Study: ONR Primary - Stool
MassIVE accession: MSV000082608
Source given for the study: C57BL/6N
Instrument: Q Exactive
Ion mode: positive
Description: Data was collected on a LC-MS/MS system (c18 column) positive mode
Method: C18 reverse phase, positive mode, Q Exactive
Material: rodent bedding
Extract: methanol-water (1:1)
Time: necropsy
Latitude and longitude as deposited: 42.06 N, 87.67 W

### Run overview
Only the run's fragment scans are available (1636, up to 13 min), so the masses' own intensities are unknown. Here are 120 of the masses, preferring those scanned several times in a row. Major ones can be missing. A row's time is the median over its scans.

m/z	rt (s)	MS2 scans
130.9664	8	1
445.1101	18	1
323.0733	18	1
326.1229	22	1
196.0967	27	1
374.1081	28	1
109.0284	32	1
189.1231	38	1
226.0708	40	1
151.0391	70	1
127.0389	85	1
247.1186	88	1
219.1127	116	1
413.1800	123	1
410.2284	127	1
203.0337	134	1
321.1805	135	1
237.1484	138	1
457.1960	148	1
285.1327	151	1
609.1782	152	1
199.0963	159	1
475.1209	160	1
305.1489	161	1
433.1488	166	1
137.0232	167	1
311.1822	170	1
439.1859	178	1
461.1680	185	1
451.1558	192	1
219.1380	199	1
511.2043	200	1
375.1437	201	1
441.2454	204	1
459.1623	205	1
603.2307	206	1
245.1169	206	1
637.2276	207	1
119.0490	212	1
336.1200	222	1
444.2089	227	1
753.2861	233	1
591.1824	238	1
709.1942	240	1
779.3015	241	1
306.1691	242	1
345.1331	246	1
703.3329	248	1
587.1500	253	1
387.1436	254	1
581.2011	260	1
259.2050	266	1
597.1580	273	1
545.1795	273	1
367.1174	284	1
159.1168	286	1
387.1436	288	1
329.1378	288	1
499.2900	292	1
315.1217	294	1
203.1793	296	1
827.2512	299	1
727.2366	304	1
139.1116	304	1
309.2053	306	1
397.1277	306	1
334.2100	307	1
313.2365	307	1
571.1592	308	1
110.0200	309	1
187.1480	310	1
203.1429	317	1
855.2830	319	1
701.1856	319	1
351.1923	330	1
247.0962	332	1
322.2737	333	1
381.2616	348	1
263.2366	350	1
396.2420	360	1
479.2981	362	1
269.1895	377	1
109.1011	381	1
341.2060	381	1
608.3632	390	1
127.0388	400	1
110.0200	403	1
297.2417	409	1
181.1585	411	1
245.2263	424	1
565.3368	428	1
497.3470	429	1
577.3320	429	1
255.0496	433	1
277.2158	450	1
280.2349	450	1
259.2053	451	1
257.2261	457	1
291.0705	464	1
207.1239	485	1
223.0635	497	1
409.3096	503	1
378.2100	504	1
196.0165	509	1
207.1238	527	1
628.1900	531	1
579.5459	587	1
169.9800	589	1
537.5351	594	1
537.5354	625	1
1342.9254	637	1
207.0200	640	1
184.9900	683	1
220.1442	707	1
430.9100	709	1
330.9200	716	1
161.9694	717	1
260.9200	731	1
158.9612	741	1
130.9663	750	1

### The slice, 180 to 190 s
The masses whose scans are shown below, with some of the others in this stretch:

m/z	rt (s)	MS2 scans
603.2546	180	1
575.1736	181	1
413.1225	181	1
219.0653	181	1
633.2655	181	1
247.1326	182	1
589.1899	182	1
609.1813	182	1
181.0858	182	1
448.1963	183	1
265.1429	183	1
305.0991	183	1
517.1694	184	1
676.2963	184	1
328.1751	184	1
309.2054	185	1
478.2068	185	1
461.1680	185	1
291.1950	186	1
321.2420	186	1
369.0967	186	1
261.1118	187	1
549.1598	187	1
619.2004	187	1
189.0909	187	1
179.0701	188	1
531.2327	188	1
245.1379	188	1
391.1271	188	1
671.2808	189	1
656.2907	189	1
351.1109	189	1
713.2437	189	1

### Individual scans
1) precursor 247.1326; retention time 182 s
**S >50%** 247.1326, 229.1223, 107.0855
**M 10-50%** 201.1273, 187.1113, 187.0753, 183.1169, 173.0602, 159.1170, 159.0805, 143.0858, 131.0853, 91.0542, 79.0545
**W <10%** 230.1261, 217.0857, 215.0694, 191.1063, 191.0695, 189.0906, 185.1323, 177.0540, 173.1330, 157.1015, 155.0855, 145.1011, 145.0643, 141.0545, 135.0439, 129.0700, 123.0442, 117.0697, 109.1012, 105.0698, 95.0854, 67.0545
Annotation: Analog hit: parthenolide | C=C1C(=O)OC2C1CCC(C)=CCCC1(C)OC21 | [M+H]+ | delta -2.0157 | -H2. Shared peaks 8, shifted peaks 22. Formula C15H18O3, [M+H]+. The link is tentative.
Peak assignments: 67.0545: C5H7+ (loss of C10H12O3); 79.0545: C6H7+ (loss of C9H12O3); 91.0542: C7H7+ (loss of C8H12O3); 95.0854: C7H11+ (loss of C8H8O3); 105.0698: C8H9+ (loss of C7H10O3); 107.0855: C8H11+ (loss of C7H8O3); 109.1012: C8H13+ (loss of C7H6O3); 117.0697: C9H9+ (loss of C6H10O3); 129.0700: C10H9+ (loss of C5H10O3); 131.0853: C10H11+ (loss of C5H8O3); 135.0439: C8H7O2+ (loss of C7H12O); 143.0858: C11H11+ (loss of C4H8O3); 145.0643: C10H9O+ (loss of C5H10O2); 145.1011: C11H13+ (loss of C4H6O3); 155.0855: C12H11+ (loss of C3H8O3); 157.1015: C12H13+ (loss of C3H6O3); 159.0805: C11H11O+ (loss of C4H8O2); 159.1170: C12H15+ (loss of C3H4O3); 173.0602: C11H9O2+ (loss of C4H10O); 173.1330: C13H17+ (loss of C2H2O3); 183.1169: C14H15+ (loss of CH2O2 + H2O); 185.1323: C14H17+ (loss of CH2O3); 187.0753: C12H11O2+ (loss of C3H8O); 187.1113: C13H15O+ (loss of C2H4O2); 189.0906: C12H13O2+ (loss of C3H6O); 191.1063: C12H15O2+ (loss of C3H4O); 201.1273: C14H17O+ (loss of CH2O2); 229.1223: C15H17O2+ (loss of H2O); 247.1326: C15H19O3+ precursor

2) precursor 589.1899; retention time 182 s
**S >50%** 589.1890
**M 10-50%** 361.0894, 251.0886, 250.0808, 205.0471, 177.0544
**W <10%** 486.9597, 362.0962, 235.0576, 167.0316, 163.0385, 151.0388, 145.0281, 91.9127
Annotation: Likely formula C27H34O13 ([M+Na]+, ion C27H34NaO13+).
Ranked candidates for C27H34O13 [M+Na]+: COc1cc(C=CC(=O)OCC2OC(Oc3c(OC)cc(CC(O)CO)cc3OC)C(O)C(O)C2O)ccc1O (in silico) 0.14; not listed 0.86
Peak assignments: 145.0281: C9H5O2+; 151.0388: C8H7O3+; 167.0316: C6H8NaO4+; 177.0544: C10H9O3+; 205.0471: C9H10NaO4+; 235.0576: C10H12NaO5+; 250.0808: C11H15NaO5+•; 251.0886: C11H16NaO5+; 361.0894: C16H18NaO8+; 589.1890: C27H34NaO13+ precursor

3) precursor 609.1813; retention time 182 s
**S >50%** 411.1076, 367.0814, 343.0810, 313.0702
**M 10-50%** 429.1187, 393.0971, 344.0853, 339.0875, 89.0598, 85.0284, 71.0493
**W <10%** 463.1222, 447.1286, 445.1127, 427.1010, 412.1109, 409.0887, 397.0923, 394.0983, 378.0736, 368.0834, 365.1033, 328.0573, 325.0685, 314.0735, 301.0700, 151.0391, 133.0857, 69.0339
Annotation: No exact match. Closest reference: Neoeriocitrin, CC1OC(OC2C(Oc3cc(O)c4c(c3)OC(c3ccc(O)c(O)c3)CC4=O)OC(CO)C(O)C2O)C(O)C(O)C1O ([M+H-H2O]+ 579.1708), shifted by +30.0106 (+CH2O). 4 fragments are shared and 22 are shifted. That gives C28H33O15+. The scaffold is a hypothesis.
Peak assignments: 71.0493: C4H7O+; 85.0284: C4H5O2+; 151.0391: C8H7O3+; 301.0700: C16H13O6+; 313.0702: C17H13O6+; 343.0810: C18H15O7+; 367.0814: C20H15O7+; 397.0923: C21H17O8+; 411.1076: C22H19O8+ (loss of C6H14O7); 427.1010: C22H19O9+ (loss of C6H14O6); 429.1187: C22H21O9+ (loss of C6H12O6); 445.1127: C22H21O10+ (loss of C6H12O5); 447.1286: C22H23O10+ (loss of C6H10O5); 463.1222: C22H23O11+ (loss of C6H10O4)

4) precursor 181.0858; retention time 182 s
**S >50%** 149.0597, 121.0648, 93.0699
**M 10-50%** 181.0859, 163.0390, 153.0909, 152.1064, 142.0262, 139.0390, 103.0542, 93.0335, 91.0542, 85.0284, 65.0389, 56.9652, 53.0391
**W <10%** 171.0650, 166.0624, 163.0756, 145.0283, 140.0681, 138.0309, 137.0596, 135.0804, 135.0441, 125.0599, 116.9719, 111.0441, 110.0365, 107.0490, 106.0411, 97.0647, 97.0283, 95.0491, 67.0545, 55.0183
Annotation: Composition C10H13O3+; not identified further.
Peak assignments: 53.0391: C4H5+ (loss of C6H8O3); 55.0183: C3H3O+ (loss of C7H10O2); 65.0389: C5H5+ (loss of C5H8O3); 67.0545: C5H7+ (loss of C5H6O3); 85.0284: C4H5O2+ (loss of C6H8O); 91.0542: C7H7+ (loss of C3H6O3); 93.0335: C6H5O+ (loss of C4H8O2); 93.0699: C7H9+ (loss of C3H4O3); 95.0491: C6H7O+ (loss of C4H6O2); 97.0283: C5H5O2+ (loss of C5H8O); 97.0647: C6H9O+ (loss of C4H4O2); 103.0542: C8H7+ (loss of C2H6O3); 107.0490: C7H7O+ (loss of C3H6O2); 111.0441: C6H7O2+ (loss of C4H6O); 121.0648: C8H9O+ (loss of C2H4O2); 125.0599: C7H9O2+ (loss of C3H4O); 135.0441: C8H7O2+ (loss of C2H6O); 135.0804: C9H11O+ (loss of CH2O2); 137.0596: C8H9O2+ (loss of C2H4O); 139.0390: C7H7O3+ (loss of C3H6); 149.0597: C9H9O2+ (loss of CH4O); 153.0909: C9H13O2+ (loss of CO); 163.0756: C10H11O2+ (loss of H2O); 181.0859: C10H13O3+ precursor

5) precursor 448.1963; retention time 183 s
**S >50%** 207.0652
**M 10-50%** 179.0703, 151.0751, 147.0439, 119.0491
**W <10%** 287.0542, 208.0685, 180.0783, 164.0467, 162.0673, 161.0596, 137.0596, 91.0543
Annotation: Composition C23H30NO8+; not identified further.
Peak assignments: 91.0543: C7H7+; 119.0491: C8H7O+; 137.0596: C8H9O2+; 147.0439: C9H7O2+; 151.0751: C9H11O2+; 179.0703: C10H11O3+; 207.0652: C11H11O4+

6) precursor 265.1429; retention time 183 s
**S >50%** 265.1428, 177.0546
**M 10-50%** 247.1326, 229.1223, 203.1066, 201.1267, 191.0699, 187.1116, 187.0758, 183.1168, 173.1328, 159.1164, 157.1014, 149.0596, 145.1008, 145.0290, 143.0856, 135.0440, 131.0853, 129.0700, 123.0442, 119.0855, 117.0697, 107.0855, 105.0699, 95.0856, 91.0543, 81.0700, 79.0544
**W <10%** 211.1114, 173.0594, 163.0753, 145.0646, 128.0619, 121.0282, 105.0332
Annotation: Composition C15H21O4+; not identified further.
Peak assignments: 79.0544: C6H7+ (loss of C9H14O4); 81.0700: C6H9+ (loss of C9H12O4); 91.0543: C7H7+ (loss of C8H14O4); 95.0856: C7H11+ (loss of C8H10O4); 105.0332: C7H5O+ (loss of C8H16O3); 105.0699: C8H9+ (loss of C7H12O4); 107.0855: C8H11+ (loss of C7H10O4); 117.0697: C9H9+ (loss of C6H12O4); 119.0855: C9H11+ (loss of C6H10O4); 121.0282: C7H5O2+ (loss of C8H16O2); 123.0442: C7H7O2+ (loss of C8H14O2); 128.0619: C10H8+•; 129.0700: C10H9+ (loss of C5H12O4); 131.0853: C10H11+ (loss of C5H10O4); 135.0440: C8H7O2+ (loss of C7H14O2); 143.0856: C11H11+ (loss of C4H10O4); 145.0290: C9H5O2+; 145.0646: C10H9O+ (loss of C5H12O3); 145.1008: C11H13+ (loss of C4H8O4); 149.0596: C9H9O2+ (loss of C6H12O2); 157.1014: C12H13+ (loss of C3H8O4); 159.1164: C12H15+ (loss of C3H6O4); 163.0753: C10H11O2+ (loss of C5H10O2); 173.1328: C13H17+ (loss of C2H4O4); 177.0546: C10H9O3+ (loss of C5H12O); 183.1168: C14H15+; 187.0758: C12H11O2+; 187.1116: C13H15O+ (loss of C2H6O3); 191.0699: C11H11O3+ (loss of C4H10O); 201.1267: C14H17O+ (loss of CH2O2 + H2O); 203.1066: C13H15O2+ (loss of C2H6O2); 211.1114: C15H15O+ (loss of 3 H2O); 229.1223: C15H17O2+ (loss of 2 H2O); 247.1326: C15H19O3+ (loss of H2O); 265.1428: C15H21O4+ precursor

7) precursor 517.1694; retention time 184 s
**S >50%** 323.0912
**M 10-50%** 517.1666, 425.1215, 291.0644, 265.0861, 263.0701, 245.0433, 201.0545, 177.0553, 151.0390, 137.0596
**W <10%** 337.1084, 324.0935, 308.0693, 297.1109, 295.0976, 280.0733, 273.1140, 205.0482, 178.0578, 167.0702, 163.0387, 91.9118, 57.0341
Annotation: Best ion formula, uncertain: C26H29O11+.
Peak assignments: 137.0596: C8H9O2+; 151.0390: C8H7O3+; 163.0387: C9H7O3+; 167.0702: C9H11O3+; 177.0553: C10H9O3+; 201.0545: C12H9O3+; 245.0433: C13H9O5+; 263.0701: C17H11O3+; 265.0861: C17H13O3+; 291.0644: C18H11O4+; 297.1109: C18H17O4+; 323.0912: C19H15O5+ (loss of C7H14O6); 425.1215: C23H21O8+ (loss of C3H8O3); 517.1666: C26H29O11+ precursor

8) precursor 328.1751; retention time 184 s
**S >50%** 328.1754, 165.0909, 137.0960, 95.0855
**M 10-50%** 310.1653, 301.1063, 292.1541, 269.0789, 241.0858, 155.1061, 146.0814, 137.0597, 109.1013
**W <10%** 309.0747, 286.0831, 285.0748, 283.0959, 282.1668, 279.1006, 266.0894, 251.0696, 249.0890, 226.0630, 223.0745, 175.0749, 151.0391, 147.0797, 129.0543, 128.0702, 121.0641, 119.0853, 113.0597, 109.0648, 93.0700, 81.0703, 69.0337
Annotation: Likely formula C16H25NO6 ([M+H]+, ion C16H26NO6+).
Ranked candidates for C16H25NO6 [M+H]+: O=C(O)CC1(CC(=O)NC2COC3C(O)COC23)CCCCC1 (in silico) 0.22; not listed 0.78
Peak assignments: 69.0337: C4H5O+; 81.0703: C6H9+; 93.0700: C7H9+; 95.0855: C7H11+; 109.0648: C7H9O+; 109.1013: C8H13+; 113.0597: C6H9O2+; 119.0853: C9H11+; 121.0641: C8H9O+; 128.0702: C6H10NO2+; 129.0543: C6H9O3+ (loss of C10H17NO3); 137.0597: C8H9O2+ (loss of C8H17NO4); 137.0960: C9H13O+ (loss of C7H13NO5); 146.0814: C6H12NO3+ (loss of C10H14O3); 147.0797: C10H11O+ (loss of C6H15NO5); 151.0391: C8H7O3+ (loss of C8H19NO3); 155.1061: C9H15O2+ (loss of C7H11NO4); 165.0909: C10H13O2+ (loss of C6H13NO4); 175.0749: C11H11O2+; 292.1541: C16H22NO4+ (loss of 2 H2O); 310.1653: C16H24NO5+ (loss of H2O); 328.1754: C16H26NO6+ precursor

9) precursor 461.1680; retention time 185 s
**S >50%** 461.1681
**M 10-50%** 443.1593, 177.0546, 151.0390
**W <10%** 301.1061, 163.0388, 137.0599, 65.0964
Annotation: Best ion formula, uncertain: C24H26N2NaO6+. Another ion of the same compound would help confirm this.
Peak assignments: 137.0599: C8H9O2+; 151.0390: C8H7O3+; 163.0388: C9H7O3+; 177.0546: C10H9O3+; 301.1061: C17H17O5+ (loss of C7H9N2NaO); 461.1681: C24H26N2NaO6+ precursor

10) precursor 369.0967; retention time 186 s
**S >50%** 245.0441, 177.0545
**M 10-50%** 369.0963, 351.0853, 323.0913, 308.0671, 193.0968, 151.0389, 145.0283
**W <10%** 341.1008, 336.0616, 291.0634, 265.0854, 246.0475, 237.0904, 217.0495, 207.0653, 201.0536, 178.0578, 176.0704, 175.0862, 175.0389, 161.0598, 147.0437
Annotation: Likely formula C20H16O7 ([M+H]+, ion C20H17O7+).
Peak assignments: 145.0283: C9H5O2+; 151.0389: C8H7O3+; 175.0389: C10H7O3+ (loss of C10H10O4); 177.0545: C10H9O3+ (loss of C10H8O4); 201.0536: C12H9O3+ (loss of C8H8O4); 207.0653: C11H11O4+ (loss of C9H6O3); 217.0495: C12H9O4+ (loss of C8H8O3); 245.0441: C13H9O5+ (loss of C7H8O2); 265.0854: C17H13O3+ (loss of C3H4O4); 308.0671: C18H12O5+•; 323.0913: C19H15O5+ (loss of CH2O2); 351.0853: C20H15O6+ (loss of H2O); 369.0963: C20H17O7+ precursor

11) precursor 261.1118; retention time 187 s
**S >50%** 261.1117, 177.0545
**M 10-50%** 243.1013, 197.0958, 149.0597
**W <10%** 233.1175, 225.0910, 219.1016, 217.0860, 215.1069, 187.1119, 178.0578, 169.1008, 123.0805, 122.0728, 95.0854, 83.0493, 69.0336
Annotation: Composition C15H17O4+; not identified further.
Peak assignments: 69.0336: C4H5O+ (loss of C11H12O3); 83.0493: C5H7O+ (loss of C10H10O3); 95.0854: C7H11+ (loss of C8H6O4); 123.0805: C8H11O+ (loss of C7H6O3); 149.0597: C9H9O2+ (loss of C6H8O2); 169.1008: C13H13+ (loss of C2H4O4); 177.0545: C10H9O3+ (loss of C5H8O); 187.1119: C13H15O+ (loss of C2H2O3); 197.0958: C14H13O+ (loss of CH2O2 + H2O); 215.1069: C14H15O2+ (loss of CH2O2); 219.1016: C13H15O3+ (loss of C2H2O); 225.0910: C15H13O2+ (loss of 2 H2O); 233.1175: C14H17O3+ (loss of CO); 243.1013: C15H15O3+ (loss of H2O); 261.1117: C15H17O4+ precursor

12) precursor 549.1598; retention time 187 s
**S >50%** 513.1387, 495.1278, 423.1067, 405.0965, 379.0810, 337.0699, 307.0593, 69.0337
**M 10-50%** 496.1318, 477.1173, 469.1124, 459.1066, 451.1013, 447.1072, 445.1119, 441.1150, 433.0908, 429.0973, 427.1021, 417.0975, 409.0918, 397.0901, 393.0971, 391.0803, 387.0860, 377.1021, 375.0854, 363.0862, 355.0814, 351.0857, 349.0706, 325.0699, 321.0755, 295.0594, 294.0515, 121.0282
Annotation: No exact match. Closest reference: Isoviolanthin, CC1OC(c2c(O)c(C3OC(CO)C(O)C(O)C3O)c3oc(-c4ccc(O)cc4)cc(=O)c3c2O)C(O)C(O)C1O ([M+H]+ 579.1708), shifted by -30.0106 (-CH2O). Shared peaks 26, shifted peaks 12. Ion C26H29O13+, neutral C26H28O13. The link is tentative.
Peak assignments: 69.0337: C4H5O+; 121.0282: C7H5O2+; 294.0515: C17H10O5+•; 295.0594: C17H11O5+; 307.0593: C18H11O5+; 321.0755: C19H13O5+; 325.0699: C18H13O6+; 337.0699: C19H13O6+; 351.0857: C20H15O6+ (loss of C6H14O7); 355.0814: C19H15O7+ (loss of C7H14O6); 387.0860: C23H15O6+; 397.0901: C21H17O8+ (loss of C5H12O5); 405.0965: C23H17O7+; 417.0975: C24H17O7+; 423.1067: C23H19O8+; 427.1021: C22H19O9+ (loss of C4H10O4); 429.0973: C25H17O7+; 433.0908: C24H17O8+; 445.1119: C22H21O10+ (loss of C4H8O3); 447.1072: C25H19O8+; 451.1013: C24H19O9+; 459.1066: C26H19O8+; 469.1124: C24H21O10+; 477.1173: C26H21O9+; 495.1278: C26H23O10+ (loss of 3 H2O); 513.1387: C26H25O11+ (loss of 2 H2O)

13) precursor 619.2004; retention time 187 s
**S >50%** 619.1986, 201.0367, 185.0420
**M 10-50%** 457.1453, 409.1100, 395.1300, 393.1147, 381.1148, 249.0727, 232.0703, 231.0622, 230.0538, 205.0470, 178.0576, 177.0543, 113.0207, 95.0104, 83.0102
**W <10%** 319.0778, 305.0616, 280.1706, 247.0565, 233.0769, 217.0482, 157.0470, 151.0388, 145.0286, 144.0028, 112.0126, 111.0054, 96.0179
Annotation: Likely formula C28H36O14 ([M+Na]+, ion C28H36NaO14+).
Peak assignments: 83.0102: C2H4NaO2+; 95.0104: C3H4NaO2+; 113.0207: C3H6NaO3+; 145.0286: C9H5O2+; 157.0470: C5H10NaO4+; 177.0543: C10H9O3+; 185.0420: C6H10NaO5+; 201.0367: C6H10NaO6+; 205.0470: C9H10NaO4+; 230.0538: C11H11NaO4+•; 231.0622: C11H12NaO4+; 232.0703: C11H13NaO4+•; 247.0565: C11H12NaO5+; 249.0727: C11H14NaO5+; 381.1148: C16H22NaO9+; 393.1147: C17H22NaO9+; 395.1300: C17H24NaO9+; 409.1100: C17H22NaO10+; 457.1453: C22H26NaO9+ (loss of C6H10O5); 619.1986: C28H36NaO14+ precursor

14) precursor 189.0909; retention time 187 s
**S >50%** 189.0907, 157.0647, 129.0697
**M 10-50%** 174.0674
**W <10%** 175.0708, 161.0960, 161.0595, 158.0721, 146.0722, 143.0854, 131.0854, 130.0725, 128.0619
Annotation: Composition C12H13O2+; not identified further.
Peak assignments: 128.0619: C10H8+•; 129.0697: C10H9+ (loss of C2H4O2); 131.0854: C10H11+ (loss of C2H2O2); 143.0854: C11H11+ (loss of CH2O2); 157.0647: C11H9O+ (loss of CH4O); 161.0595: C10H9O2+ (loss of C2H4); 161.0960: C11H13O+ (loss of CO); 174.0674: C11H10O2+•; 189.0907: C12H13O2+ precursor

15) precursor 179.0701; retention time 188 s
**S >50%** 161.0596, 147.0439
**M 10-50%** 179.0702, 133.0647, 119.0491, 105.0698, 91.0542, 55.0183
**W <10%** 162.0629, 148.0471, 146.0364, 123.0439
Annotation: Coniferyl aldehyde, C10H10O3, [M+H]+, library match (level 2). SMILES COc1cc(C=CC=O)ccc1O. Class: Phenols.
Peak assignments: 55.0183: C3H3O+ (loss of C7H8O2); 91.0542: C7H7+ benzyl/tropylium; 105.0698: C8H9+ (loss of C2H2O3); 119.0491: C8H7O+ (loss of C2H4O2); 123.0439: C7H7O2+ (loss of C3H4O); 133.0647: C9H9O+ (loss of CH2O2); 147.0439: C9H7O2+ coumaroyl acylium; 161.0596: C10H9O2+ (loss of H2O); 179.0702: C10H11O3+ precursor

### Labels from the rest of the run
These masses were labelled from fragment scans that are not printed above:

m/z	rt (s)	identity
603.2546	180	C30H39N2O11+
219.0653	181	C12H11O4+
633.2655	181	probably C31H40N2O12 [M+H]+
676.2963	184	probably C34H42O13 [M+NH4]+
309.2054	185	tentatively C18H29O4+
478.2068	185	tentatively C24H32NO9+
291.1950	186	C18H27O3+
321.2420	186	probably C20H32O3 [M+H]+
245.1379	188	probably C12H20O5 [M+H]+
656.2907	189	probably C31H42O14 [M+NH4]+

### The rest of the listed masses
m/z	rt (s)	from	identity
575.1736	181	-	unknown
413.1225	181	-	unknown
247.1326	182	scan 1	probably C15H18O3 [M+H]+
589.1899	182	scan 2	probably C27H34O13 [M+Na]+
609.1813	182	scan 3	C28H33O15+
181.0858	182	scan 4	C10H13O3+
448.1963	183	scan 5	C23H30NO8+
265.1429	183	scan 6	C15H21O4+
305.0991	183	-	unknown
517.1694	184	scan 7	tentatively C26H29O11+
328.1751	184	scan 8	probably C16H25NO6 [M+H]+
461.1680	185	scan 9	tentatively C24H26N2NaO6+
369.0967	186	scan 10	probably C20H16O7 [M+H]+
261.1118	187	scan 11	C15H17O4+
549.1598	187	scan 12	probably C26H28O13 [M+H]+
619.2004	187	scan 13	probably C28H36O14 [M+Na]+
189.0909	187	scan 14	C12H13O2+
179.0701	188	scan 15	putatively Coniferyl aldehyde, C10H10O3 [M+H]+
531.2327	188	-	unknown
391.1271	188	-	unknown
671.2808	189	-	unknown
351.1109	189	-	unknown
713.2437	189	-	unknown